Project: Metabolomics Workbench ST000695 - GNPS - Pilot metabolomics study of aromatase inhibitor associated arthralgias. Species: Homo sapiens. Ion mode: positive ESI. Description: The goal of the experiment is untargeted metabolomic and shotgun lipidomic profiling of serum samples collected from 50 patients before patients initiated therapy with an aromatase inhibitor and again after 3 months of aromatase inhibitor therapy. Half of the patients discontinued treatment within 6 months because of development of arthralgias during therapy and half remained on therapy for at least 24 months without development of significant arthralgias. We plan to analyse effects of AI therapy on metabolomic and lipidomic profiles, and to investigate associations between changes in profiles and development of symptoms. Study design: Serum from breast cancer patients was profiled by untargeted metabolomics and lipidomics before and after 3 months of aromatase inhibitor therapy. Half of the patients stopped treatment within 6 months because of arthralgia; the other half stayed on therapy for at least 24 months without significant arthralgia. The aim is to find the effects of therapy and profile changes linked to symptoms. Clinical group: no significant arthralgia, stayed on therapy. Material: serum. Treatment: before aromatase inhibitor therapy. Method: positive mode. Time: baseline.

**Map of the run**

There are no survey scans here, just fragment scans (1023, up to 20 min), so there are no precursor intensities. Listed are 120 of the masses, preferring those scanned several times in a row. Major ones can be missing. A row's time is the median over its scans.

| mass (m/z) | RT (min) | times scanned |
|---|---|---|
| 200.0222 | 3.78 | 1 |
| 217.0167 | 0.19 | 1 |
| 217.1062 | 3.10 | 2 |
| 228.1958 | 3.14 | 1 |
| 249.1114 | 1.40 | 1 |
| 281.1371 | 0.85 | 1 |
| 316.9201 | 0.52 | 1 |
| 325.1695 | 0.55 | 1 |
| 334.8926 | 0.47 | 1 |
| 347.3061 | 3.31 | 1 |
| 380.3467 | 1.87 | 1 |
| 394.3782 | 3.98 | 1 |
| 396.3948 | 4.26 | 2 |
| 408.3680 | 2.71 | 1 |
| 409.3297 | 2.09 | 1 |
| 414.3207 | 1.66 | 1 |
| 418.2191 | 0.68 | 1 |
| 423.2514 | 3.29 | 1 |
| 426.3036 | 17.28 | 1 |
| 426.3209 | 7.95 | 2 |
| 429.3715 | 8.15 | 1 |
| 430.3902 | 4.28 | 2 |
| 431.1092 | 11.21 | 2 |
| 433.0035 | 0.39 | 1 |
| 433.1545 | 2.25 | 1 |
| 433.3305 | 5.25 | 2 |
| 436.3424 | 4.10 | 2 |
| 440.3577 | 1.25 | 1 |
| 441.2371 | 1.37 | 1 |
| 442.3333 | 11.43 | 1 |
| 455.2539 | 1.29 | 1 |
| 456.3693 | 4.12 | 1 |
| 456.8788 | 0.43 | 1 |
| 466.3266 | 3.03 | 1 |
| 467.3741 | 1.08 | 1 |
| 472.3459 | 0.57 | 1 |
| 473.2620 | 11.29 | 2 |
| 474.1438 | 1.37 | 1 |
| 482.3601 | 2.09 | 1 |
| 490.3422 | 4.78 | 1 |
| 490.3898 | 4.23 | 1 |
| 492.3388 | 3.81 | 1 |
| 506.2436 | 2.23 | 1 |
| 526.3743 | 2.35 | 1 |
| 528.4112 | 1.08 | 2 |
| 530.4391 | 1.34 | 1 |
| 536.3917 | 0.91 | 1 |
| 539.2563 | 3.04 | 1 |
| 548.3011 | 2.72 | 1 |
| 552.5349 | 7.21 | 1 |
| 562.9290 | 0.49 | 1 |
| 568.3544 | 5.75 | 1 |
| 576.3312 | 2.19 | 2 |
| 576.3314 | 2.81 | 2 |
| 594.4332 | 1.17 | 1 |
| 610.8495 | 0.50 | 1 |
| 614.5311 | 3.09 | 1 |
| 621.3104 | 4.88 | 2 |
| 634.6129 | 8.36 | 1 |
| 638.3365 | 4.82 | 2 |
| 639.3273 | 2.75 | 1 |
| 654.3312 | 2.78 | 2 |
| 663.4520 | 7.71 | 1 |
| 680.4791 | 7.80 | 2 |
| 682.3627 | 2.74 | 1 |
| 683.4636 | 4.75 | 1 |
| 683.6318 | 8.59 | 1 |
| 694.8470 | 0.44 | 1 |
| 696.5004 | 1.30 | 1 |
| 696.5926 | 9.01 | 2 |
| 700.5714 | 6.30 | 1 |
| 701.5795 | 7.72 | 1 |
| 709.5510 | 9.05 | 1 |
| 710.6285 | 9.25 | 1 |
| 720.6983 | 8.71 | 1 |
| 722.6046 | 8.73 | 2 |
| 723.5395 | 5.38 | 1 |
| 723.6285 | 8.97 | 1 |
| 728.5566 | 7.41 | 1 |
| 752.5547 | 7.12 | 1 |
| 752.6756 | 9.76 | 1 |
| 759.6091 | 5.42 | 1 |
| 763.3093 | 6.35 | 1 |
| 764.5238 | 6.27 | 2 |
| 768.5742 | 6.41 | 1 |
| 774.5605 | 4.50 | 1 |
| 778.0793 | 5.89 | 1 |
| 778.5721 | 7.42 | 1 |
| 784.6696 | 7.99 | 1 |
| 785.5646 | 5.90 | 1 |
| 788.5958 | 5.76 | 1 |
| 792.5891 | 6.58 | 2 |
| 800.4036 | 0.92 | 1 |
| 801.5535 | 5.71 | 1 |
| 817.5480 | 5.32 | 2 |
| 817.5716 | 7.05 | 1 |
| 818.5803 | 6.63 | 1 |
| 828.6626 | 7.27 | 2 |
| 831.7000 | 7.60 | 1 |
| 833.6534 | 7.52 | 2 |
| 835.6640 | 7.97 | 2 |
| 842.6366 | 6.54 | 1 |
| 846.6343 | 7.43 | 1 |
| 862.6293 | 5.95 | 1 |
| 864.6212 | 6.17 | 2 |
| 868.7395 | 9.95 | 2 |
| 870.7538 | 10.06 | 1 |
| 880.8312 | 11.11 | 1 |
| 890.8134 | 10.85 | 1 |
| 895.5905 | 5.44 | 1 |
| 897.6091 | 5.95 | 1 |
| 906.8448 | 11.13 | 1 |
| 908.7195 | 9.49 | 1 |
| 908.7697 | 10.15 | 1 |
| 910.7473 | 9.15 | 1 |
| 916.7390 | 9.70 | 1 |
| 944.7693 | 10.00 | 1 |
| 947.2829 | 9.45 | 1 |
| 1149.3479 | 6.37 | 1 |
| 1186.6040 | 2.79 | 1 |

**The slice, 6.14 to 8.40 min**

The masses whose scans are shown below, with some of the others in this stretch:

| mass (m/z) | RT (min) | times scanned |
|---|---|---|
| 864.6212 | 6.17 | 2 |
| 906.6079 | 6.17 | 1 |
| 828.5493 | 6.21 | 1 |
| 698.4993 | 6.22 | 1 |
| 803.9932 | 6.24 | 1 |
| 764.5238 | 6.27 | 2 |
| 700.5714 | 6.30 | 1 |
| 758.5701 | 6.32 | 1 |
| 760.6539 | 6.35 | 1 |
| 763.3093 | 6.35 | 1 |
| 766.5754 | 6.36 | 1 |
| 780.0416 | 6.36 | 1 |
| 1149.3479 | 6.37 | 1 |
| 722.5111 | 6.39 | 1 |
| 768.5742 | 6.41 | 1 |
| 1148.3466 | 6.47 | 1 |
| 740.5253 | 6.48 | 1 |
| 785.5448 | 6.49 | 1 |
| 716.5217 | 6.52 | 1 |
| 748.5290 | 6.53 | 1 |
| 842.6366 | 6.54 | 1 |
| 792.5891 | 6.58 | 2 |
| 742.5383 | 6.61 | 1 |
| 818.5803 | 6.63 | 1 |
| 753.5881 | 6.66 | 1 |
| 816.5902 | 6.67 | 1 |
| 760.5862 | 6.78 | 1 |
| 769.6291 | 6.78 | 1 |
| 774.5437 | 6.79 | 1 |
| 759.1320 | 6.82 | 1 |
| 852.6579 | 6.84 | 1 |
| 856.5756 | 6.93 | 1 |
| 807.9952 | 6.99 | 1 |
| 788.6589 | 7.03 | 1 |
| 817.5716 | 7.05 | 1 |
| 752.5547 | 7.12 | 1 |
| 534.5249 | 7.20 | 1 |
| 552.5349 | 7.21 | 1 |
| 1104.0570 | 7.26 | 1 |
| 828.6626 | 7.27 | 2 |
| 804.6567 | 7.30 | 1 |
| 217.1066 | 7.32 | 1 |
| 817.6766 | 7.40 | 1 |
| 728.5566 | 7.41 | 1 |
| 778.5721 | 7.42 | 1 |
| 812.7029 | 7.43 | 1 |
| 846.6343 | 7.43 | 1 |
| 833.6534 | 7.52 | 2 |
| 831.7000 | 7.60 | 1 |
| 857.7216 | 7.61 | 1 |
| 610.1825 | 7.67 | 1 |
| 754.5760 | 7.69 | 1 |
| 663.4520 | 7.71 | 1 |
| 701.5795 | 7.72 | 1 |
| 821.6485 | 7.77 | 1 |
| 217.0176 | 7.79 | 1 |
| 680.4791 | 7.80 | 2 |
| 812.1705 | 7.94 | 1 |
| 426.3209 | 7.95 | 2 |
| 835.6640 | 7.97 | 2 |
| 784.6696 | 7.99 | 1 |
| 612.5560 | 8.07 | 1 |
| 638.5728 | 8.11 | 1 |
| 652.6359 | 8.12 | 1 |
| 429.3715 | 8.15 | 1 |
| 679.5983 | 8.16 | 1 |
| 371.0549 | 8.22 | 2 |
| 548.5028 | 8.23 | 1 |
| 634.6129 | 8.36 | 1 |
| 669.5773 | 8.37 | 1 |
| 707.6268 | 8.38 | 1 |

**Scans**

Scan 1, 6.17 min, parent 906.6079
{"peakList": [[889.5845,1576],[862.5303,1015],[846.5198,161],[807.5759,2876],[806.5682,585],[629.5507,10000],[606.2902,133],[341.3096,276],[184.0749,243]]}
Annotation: Fragments: 889.5845 C47H86O13P+, 807.5759 C43H84O11P+, 629.5507 C41H73O4+. Lipid: PI 38:3 (C47H85O13P, [M+NH4]+).

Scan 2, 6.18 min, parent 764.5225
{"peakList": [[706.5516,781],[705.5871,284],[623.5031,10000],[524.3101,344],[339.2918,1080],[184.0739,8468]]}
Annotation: Fragment formulas: 339.2918 C21H39O3+, 184.0739 C5H15NO4P+. Composition C43H75NO8P+; not identified further.

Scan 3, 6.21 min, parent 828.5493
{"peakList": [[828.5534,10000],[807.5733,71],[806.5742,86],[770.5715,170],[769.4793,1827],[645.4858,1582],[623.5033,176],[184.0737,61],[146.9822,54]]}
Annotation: Likely formula C46H80NO8P ([M+Na]+, ion C46H80NNaO8P+). (p = 0.92)

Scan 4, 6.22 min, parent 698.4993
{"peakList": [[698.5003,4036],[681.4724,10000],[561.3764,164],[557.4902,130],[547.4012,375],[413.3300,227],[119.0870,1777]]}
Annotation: Fragments: 681.4724 C42H65O7+, 119.0870 C9H11+. Ion formula probably C42H68NO7+. (p = 0.58).
Chance of each structure for C42H64O7 [M+NH4]+: 0.14 CCCCCCCCCCCCCCCCCC(=O)OCC(O)C1OC(c2ccc(C)c(C)c2)OC2COC(c3ccc(C)c(C)c3)OC21 | 0.86 something else

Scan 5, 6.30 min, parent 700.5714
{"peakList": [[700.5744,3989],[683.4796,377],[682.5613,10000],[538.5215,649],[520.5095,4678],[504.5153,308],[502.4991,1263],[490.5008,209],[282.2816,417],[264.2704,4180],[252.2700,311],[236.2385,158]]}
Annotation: Fragments: 682.5613 C40H76NO7+, 520.5095 C34H66NO2+. [M+H]+ of HexCer 18:1;O2/16:0, C40H77NO8 (rule-based lipid annotation).

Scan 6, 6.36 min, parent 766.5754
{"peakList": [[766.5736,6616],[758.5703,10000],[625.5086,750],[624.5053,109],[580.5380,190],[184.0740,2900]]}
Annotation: Ion formula probably C44H81NO7P+. Much of the strong signal is not assigned to this ion.

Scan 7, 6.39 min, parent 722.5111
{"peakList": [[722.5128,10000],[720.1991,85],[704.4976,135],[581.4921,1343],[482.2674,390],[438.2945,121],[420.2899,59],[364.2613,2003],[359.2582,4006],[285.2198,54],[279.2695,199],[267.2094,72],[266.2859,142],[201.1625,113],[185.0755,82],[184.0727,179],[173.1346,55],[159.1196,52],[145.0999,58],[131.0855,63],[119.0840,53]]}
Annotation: Assigned ions: 482.2674 C25H41NO6P+, 359.2582 C23H35O3+, 279.2695 C19H35O+, 184.0727 C5H15NO4P+. Likely formula C41H72NO7P ([M+H]+, ion C41H73NO7P+). (p = 1.00) Class: Glycerophospholipids.

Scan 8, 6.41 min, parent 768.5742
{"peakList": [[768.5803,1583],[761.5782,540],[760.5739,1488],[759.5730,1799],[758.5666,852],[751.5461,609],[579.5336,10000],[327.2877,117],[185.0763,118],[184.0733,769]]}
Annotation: Fragment formulas: 751.5461 C40H80O10P+, 579.5336 C37H71O4+. phosphatidylglycerol (or its isomer BMP); PG 34:0; C40H79O10P; [M+NH4]+. Only the total of carbons and double bonds is known.

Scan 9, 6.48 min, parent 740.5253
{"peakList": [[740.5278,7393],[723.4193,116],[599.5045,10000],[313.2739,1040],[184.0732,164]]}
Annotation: Fragment formulas: 599.5045 C39H67O4+, 313.2739 C19H37O3+. Composition C41H75NO8P+; not identified further. (p = 0.93) Class: Glycerophospholipids.

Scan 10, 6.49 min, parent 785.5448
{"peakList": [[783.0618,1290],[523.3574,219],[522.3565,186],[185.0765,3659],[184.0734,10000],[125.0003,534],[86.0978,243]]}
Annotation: Fragments: 184.0734 C5H15NO4P+, 125.0003 C2H6O4P+. Ion formula probably C42H78N2O9P+. (p = 0.77)

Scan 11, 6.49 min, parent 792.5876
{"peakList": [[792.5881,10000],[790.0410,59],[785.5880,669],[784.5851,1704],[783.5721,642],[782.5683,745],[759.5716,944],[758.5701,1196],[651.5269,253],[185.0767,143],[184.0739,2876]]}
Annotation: Level 3: PC O-38:6 | C46H82NO7P | [M+H]+.

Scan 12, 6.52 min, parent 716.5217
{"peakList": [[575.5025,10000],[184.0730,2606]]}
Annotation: Fragments: 575.5025 C37H67O4+, 184.0730 C5H15NO4P+. Composition C39H75NO8P+; not identified further. (p = 1.00) Class: Glycerophospholipids.

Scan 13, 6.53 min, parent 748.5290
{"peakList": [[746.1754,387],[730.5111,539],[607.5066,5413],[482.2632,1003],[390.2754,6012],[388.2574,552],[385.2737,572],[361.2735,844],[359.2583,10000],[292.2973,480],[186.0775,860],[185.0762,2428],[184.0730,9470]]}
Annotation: Fragment formulas: 390.2754 C20H41NO4P+, 361.2735 C23H37O3+, 359.2583 C23H35O3+, 184.0730 C5H15NO4P+. Composition C43H75NO7P+; not identified further. (p = 1.00) Class: Glycerophospholipids.

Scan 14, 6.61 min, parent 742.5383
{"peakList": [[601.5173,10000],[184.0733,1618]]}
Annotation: Peaks explained: 601.5173 C39H69O4+, 184.0733 C5H15NO4P+. Ion formula probably C41H77NO8P+. (p = 0.83)

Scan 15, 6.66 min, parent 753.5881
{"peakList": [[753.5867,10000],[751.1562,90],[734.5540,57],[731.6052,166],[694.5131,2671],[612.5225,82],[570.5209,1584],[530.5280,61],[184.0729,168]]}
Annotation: Likely the lipid SM 36:1;O2 (C41H83N2O6P, [M+Na]+). (p = 0.90)

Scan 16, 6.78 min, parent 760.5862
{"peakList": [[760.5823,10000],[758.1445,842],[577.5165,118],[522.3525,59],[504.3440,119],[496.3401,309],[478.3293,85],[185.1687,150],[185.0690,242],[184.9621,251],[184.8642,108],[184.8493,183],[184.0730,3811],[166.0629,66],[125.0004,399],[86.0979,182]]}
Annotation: Fragments: 496.3401 C24H51NO7P+, 184.0730 C5H15NO4P+, 125.0004 C2H6O4P+. Level 3: PC 34:1 | C42H82NO8P | [M+H]+.

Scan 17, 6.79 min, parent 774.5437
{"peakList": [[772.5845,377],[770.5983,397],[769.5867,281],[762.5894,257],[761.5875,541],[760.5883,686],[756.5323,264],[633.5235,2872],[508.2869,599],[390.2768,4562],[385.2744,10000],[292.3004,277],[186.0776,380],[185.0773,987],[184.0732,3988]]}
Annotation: Assigned ions: 508.2869 C27H43NO6P+, 184.0732 C5H15NO4P+. Composition C45H77NO7P+; not identified further. (p = 1.00)

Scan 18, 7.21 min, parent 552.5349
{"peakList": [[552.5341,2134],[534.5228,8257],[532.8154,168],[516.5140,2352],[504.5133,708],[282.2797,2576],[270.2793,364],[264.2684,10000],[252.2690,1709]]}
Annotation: Fragments: 534.5228 C35H68NO2+, 264.2684 C18H34N+. ceramide; Cer 18:1;O2/17:0; C35H69NO3; [M+H]+.

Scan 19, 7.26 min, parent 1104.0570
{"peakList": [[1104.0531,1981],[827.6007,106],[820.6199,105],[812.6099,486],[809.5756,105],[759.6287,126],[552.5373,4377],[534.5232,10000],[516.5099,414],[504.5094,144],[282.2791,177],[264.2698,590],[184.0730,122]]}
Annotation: Appears at about the same time as scan 18, and the two masses fit one molecule, C35H69NO3, as [M+H]+ there and [2M+H]+ here. That would make the ion C70H139N2O6+.

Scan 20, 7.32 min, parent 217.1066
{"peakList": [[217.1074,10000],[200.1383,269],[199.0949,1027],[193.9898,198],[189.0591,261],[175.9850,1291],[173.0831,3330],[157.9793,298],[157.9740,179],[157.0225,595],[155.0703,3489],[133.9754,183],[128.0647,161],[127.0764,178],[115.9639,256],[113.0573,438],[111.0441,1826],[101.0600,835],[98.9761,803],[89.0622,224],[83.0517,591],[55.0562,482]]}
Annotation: Assigned product ions: 155.0703 C8H11O3+, 111.0441 C6H7O2+, 101.0600 C5H9O2+. [M+H]+ of C10H16O5; probably Lactone G (AA-DEG), O=C1CCCCC(=O)OCCOCCO1 or a near isomer.

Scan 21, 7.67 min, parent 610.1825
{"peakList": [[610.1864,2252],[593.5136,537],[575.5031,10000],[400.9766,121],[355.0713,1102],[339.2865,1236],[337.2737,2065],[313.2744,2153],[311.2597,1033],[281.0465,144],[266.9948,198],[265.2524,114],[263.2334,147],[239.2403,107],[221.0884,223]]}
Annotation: Likely siloxane background ion. A better scan would help confirm this. (p = 0.93)

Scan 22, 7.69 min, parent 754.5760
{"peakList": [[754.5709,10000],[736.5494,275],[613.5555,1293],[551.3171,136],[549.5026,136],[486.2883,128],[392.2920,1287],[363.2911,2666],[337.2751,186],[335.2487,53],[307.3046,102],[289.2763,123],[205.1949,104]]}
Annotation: Assigned ions: 613.5555 C41H73O3+, 549.5026 C32H70O4P+, 392.2920 C20H43NO4P+, 363.2911 C23H39O3+, 337.2751 C21H37O3+. A weak lead: PE O-38:4, C43H80NO7P, [M+H]+. (p = 0.59)

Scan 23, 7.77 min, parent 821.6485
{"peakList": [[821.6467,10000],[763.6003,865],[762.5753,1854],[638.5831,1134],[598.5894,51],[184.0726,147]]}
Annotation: Assigned ions: 763.6003 C44H85NaO6P+, 762.5753 C43H82NNaO6P+. Likely the lipid SM 41:2;O2 (C46H91N2O6P, [M+Na]+). (p = 0.90)

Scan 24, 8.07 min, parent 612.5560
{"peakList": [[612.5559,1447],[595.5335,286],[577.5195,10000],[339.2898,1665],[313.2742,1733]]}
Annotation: Fragment formulas: 577.5195 C37H69O4+, 339.2898 C21H39O3+, 313.2742 C19H37O3+. Likely formula C37H70O5 ([M+NH4]+, ion C37H74NO5+). (p = 0.90) Class: Glycerolipids.

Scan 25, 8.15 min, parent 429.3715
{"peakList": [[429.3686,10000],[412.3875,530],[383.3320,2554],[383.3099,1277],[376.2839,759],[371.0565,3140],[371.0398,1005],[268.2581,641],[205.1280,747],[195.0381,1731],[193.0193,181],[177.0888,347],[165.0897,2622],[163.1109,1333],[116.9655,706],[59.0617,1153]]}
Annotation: Mass differences fit C2H6O to 383.3320. Fragments with one fitting formula: 59.0617 C2H7N2+.

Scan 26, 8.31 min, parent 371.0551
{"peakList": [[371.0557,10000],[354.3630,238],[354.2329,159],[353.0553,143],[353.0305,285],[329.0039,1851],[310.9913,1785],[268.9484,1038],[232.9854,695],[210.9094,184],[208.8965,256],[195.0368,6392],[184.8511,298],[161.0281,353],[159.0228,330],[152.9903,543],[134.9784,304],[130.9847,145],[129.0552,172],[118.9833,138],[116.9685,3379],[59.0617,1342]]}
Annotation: Likely metal adduct ion. (p = 0.78)

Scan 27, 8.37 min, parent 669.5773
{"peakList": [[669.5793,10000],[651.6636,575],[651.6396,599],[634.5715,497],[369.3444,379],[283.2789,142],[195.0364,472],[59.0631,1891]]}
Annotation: Ion formula probably C39H77N2O6+. This ion alone may not settle the call.

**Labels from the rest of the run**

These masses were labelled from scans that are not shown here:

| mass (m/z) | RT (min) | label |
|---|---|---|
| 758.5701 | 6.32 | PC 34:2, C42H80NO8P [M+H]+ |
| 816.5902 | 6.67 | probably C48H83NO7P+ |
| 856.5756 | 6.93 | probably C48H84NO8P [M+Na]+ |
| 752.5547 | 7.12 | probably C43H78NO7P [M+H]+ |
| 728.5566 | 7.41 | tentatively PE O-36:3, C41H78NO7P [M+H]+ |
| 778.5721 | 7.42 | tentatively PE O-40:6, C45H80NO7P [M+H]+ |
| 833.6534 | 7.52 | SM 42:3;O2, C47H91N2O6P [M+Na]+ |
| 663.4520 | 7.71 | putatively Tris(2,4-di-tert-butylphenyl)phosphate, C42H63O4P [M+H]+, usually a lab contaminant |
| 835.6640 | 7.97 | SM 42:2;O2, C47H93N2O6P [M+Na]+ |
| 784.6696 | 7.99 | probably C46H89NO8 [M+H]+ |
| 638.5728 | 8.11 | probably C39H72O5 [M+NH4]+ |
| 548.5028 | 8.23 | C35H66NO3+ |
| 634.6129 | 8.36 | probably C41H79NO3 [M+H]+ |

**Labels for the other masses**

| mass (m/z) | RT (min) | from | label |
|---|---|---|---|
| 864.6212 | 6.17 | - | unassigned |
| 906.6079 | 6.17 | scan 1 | PI 38:3, C47H85O13P [M+NH4]+ |
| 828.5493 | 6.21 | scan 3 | probably C46H80NO8P [M+Na]+ |
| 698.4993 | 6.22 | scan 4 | tentatively C42H68NO7+ |
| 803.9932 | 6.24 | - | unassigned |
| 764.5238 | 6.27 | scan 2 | probably C43H75NO8P+ |
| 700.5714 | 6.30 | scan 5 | HexCer 18:1;O2/16:0, C40H77NO8 [M+H]+ |
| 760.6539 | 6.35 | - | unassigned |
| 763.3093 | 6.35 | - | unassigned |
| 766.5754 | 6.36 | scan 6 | tentatively C44H81NO7P+ (the spectrum may be mixed) |
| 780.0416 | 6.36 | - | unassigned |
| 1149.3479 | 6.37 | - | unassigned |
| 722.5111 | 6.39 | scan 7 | probably C41H72NO7P [M+H]+ |
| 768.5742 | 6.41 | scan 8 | PG 34:0 or its isomer BMP, C40H79O10P [M+NH4]+ |
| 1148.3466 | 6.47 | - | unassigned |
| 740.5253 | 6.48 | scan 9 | C41H75NO8P+ |
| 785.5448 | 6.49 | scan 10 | tentatively C42H78N2O9P+ |
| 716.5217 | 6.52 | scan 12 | C39H75NO8P+ |
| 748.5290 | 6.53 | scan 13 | C43H75NO7P+ |
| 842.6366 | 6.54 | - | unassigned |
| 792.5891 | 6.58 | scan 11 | PC O-38:6, C46H82NO7P [M+H]+ |
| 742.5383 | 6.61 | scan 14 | tentatively C41H77NO8P+ |
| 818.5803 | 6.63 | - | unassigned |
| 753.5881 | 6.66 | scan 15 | likely SM 36:1;O2, C41H83N2O6P [M+Na]+ |
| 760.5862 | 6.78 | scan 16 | PC 34:1, C42H82NO8P [M+H]+ |
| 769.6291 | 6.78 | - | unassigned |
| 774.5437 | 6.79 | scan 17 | C45H77NO7P+ |
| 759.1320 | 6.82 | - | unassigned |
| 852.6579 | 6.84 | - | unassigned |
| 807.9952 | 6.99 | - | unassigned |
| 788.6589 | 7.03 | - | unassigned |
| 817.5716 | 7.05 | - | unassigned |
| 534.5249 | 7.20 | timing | probably [M+H-H2O]+ of the molecule that gives 552.5349 (Cer 18:1;O2/17:0) |
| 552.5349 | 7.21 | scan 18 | Cer 18:1;O2/17:0, C35H69NO3 [M+H]+ |
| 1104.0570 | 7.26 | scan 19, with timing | probably [2M+H]+ of the molecule that gives 552.5349 (Cer 18:1;O2/17:0) |
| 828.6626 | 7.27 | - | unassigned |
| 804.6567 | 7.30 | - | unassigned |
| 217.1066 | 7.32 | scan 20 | likely Lactone G (AA-DEG) or an isomer, C10H16O5 [M+H]+, usually a lab contaminant |
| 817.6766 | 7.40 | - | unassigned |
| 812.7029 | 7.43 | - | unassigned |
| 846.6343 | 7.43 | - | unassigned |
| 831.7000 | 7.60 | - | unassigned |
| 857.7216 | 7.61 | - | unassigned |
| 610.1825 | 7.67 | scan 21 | probably a siloxane background ion |
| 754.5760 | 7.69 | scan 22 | tentatively PE O-38:4, C43H80NO7P [M+H]+ |
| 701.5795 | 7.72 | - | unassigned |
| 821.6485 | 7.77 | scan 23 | likely SM 41:2;O2, C46H91N2O6P [M+Na]+ |
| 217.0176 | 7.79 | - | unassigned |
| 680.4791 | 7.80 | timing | probably [M+NH4]+ of the molecule that gives 663.4520 (putatively Tris(2,4-di-tert-butylphenyl)phosphate), usually a lab contaminant |
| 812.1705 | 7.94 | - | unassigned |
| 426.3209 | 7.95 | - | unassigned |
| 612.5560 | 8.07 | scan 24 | probably C37H70O5 [M+NH4]+ |
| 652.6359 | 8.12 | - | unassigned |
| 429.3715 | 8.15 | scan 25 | unassigned |
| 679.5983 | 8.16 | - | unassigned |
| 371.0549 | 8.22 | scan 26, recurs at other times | probably a metal adduct ion (perhaps background, or a peak's tail) |
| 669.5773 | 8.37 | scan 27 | tentatively C39H77N2O6+ |
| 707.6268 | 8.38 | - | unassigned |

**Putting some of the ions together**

- At 7.21 min, 3 masses probably come from one molecule, Cer 18:1;O2/17:0 (C35H69NO3): 552.5349 [M+H]+, 534.5249 [M+H-H2O]+ and 1104.0570 [2M+H]+.
- At 7.71 min, 2 masses probably come from one molecule, putatively Tris(2,4-di-tert-butylphenyl)phosphate (C42H63O4P), usually a lab contaminant: 663.4520 [M+H]+ and 680.4791 [M+NH4]+.